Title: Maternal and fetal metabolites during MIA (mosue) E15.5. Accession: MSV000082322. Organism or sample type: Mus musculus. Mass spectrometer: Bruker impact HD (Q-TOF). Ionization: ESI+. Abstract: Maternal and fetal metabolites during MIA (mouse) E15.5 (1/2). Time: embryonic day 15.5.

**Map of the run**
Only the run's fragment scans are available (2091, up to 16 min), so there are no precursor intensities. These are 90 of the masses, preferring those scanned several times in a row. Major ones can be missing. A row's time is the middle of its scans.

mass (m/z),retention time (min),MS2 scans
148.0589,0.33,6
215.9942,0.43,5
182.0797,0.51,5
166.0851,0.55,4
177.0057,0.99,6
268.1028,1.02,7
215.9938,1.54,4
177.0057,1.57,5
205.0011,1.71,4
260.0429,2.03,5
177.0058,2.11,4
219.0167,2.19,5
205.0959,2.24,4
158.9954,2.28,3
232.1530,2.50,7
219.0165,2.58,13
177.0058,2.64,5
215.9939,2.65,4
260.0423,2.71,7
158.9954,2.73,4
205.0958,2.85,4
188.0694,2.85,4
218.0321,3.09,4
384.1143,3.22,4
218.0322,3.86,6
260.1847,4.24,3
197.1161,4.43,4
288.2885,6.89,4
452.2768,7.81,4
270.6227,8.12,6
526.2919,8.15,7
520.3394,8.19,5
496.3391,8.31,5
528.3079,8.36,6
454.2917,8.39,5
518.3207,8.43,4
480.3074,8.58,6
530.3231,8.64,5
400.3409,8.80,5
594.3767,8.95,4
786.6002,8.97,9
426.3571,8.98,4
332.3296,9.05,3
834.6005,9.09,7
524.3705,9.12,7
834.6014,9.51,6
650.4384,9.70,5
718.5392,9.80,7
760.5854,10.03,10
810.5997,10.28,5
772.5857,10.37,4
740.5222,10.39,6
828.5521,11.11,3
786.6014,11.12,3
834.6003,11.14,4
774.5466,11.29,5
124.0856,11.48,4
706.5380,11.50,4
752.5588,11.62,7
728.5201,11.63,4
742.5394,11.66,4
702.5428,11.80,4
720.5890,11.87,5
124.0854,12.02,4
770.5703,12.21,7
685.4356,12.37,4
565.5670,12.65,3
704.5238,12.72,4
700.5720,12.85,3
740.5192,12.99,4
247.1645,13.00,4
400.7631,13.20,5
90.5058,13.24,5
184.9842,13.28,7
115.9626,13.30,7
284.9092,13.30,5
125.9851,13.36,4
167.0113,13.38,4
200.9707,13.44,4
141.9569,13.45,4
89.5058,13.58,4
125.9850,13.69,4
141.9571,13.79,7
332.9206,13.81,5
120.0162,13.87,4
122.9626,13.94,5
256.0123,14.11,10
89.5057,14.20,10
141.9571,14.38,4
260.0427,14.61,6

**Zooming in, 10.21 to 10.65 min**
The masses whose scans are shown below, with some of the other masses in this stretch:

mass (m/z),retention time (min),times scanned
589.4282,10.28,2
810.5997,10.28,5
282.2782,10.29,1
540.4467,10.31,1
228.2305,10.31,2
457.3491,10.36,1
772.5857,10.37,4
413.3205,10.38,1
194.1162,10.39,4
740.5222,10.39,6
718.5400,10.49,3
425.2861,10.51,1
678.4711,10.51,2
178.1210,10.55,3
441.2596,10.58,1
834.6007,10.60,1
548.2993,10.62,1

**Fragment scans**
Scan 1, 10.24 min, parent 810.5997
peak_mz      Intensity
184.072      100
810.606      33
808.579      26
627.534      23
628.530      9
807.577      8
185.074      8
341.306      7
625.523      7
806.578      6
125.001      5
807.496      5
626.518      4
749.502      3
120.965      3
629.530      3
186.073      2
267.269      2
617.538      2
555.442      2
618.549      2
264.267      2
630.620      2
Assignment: PC 38:4, C46H84NO8P, [M+H]+; phosphatidylcholine by its class-specific fragments.
Assigned peaks:
  184.072: C5H15NO4P+
  627.534: C41H71O4+

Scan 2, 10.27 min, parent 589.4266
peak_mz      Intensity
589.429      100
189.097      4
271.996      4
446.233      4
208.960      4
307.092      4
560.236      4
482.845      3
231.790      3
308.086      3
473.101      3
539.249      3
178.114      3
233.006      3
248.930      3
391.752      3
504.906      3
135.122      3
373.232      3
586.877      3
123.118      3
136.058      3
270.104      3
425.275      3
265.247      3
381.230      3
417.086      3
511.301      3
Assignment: Tentative composition C30H62NaO9+. This ion alone may not settle the call.

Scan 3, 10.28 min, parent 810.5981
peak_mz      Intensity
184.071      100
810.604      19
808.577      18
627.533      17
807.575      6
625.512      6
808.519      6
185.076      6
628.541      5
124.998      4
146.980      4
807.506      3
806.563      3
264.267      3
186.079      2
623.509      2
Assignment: Ion C46H85NO8P+, likely [M+H]+ of C46H84NO8P; structure open. Class: Glycerophospholipids.
Assigned peaks:
  124.998: C2H6O4P+
  184.071: C5H15NO4P+
  627.533: C41H71O4+
  810.604: C46H85NO8P+ (precursor)

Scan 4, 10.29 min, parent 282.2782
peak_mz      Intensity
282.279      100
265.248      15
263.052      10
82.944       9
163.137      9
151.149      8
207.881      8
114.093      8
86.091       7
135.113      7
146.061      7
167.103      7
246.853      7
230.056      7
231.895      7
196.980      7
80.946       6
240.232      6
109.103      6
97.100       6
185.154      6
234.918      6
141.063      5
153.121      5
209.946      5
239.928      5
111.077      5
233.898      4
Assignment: Tentative composition C18H36NO+.

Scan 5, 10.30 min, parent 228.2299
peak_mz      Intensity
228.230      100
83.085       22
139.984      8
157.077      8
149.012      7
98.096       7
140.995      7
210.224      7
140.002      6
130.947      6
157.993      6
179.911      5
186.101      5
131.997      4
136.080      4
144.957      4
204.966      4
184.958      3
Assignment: Tentative composition C14H30NO+. This scan alone may not settle the call.

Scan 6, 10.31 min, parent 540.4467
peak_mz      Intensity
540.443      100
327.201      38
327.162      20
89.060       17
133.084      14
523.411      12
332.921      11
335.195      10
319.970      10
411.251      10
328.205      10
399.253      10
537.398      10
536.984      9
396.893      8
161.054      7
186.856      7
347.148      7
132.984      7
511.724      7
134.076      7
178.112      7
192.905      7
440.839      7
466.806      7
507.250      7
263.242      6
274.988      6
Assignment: Tentative composition C28H62NO8+.

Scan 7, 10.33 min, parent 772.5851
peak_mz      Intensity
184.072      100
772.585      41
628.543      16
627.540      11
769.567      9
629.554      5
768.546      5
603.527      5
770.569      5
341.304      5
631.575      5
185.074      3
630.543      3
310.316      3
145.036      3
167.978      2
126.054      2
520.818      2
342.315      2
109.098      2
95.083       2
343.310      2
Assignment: Ion formula C43H83NO8P+; adduct and structure open. Class: Glycerophospholipids.
Assigned peaks:
  184.072: C5H15NO4P+
  341.304: C21H41O3+
  627.540: C38H76O4P+
  631.575: C38H80O4P+
  772.585: C43H83NO8P+ (precursor)

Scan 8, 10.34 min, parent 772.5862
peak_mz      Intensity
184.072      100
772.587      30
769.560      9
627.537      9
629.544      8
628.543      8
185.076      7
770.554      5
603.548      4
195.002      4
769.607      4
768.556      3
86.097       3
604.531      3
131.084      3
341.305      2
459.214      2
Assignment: Ion formula C43H83NO8P+; adduct and structure open. Class: Glycerophospholipids.
Assigned peaks:
  184.072: C5H15NO4P+
  629.544: C41H73O4+
  772.587: C43H83NO8P+ (precursor)

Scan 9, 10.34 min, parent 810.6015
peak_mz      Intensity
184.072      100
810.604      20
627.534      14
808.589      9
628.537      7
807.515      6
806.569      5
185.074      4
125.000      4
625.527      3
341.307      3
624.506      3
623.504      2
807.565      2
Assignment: Level 3: PC 38:4 | C46H84NO8P | [M+H]+.
Assigned peaks:
  184.072: C5H15NO4P+
  627.534: C41H71O4+
  810.604: C46H85NO8P+ (precursor)

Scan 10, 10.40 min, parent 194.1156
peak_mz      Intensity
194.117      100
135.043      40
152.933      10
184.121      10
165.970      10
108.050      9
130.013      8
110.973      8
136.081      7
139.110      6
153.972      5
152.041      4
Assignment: Tentative composition C11H16NO2+. This scan alone may not settle the call.

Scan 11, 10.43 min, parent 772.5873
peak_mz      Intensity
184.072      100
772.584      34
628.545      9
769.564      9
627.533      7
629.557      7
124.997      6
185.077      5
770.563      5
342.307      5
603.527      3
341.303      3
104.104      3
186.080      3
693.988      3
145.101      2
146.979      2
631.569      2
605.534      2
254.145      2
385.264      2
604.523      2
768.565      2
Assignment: Tentative composition C43H83NO8P+.
Assigned peaks:
  184.072: C5H15NO4P+
  627.533: C41H71O4+
  629.557: C38H78O4P+
  772.584: C43H83NO8P+ (precursor)

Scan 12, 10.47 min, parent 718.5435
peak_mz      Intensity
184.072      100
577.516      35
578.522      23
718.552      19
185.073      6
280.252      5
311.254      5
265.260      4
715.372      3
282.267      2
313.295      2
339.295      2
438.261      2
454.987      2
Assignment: Ion formula C39H77NO8P+; adduct and structure open.
Assigned peaks:
  184.072: C5H15NO4P+
  311.254: C19H35O3+
  577.516: C37H69O4+
  578.522: C33H73NO4P+

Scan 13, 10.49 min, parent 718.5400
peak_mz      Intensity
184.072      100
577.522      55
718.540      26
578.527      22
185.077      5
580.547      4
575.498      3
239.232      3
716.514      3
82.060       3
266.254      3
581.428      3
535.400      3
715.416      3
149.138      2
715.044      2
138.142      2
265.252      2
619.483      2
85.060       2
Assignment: Ion formula C39H77NO8P+; adduct and structure open. Class: Glycerophospholipids.
Assigned peaks:
  184.072: C5H15NO4P+
  718.540: C39H77NO8P+ (precursor)

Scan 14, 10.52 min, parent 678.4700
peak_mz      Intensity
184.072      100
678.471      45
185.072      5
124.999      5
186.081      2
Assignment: Ion C35H69NO9P+, likely [M+H]+ of C35H68NO9P; structure open. Class: Glycerophospholipids.
Assigned peaks:
  124.999: C2H6O4P+
  184.072: C5H15NO4P+
  678.471: C35H69NO9P+ (precursor)

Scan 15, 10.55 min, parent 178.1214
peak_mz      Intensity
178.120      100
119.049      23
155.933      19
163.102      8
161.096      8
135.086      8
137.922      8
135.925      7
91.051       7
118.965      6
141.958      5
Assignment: Tentative composition C11H16NO+.

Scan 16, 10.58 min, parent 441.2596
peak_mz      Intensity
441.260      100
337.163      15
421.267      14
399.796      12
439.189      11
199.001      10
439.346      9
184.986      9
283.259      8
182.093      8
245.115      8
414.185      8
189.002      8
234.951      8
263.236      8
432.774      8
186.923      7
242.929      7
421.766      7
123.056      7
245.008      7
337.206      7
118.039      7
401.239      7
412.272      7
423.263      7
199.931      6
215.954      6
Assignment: Tentative composition C22H42KO6+. This ion alone may not settle the call.

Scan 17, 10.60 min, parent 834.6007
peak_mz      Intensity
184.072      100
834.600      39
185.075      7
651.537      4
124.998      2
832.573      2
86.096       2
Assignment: phosphatidylcholine; PC 40:6; C48H84NO8P; [M+H]+. Sum composition; the individual chains are not resolved.
Assigned peaks:
  184.072: C5H15NO4P+
  834.600: C48H85NO8P+ (precursor)

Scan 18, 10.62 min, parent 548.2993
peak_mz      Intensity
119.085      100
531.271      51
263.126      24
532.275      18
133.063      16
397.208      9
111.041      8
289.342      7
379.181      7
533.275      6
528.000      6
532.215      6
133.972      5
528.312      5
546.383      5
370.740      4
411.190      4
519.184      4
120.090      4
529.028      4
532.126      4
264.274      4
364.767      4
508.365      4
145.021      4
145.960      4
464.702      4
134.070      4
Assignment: Formula candidates: C28H47NNaO6S+, score 0.13. Mass differences fit NH3 to 531.271.

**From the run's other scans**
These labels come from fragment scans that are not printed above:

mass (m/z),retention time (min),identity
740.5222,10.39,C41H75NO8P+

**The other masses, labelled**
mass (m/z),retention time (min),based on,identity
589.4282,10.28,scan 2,tentatively C30H62NaO9+
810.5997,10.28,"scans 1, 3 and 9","PC 38:4, C46H84NO8P [M+H]+"
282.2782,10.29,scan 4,tentatively C18H36NO+
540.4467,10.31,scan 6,tentatively C28H62NO8+
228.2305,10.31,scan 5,tentatively C14H30NO+
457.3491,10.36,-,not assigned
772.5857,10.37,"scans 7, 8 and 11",C43H83NO8P+
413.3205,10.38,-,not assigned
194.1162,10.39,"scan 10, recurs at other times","tentatively C11H16NO2+ (perhaps background, or a peak's tail)"
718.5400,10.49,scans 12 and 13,C39H77NO8P+
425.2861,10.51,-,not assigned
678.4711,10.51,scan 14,probably C35H68NO9P [M+H]+
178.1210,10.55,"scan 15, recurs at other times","tentatively C11H16NO+ (perhaps background, or a peak's tail)"
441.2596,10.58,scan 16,tentatively C22H42KO6+
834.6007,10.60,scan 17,"PC 40:6, C48H84NO8P [M+H]+"
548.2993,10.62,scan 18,not assigned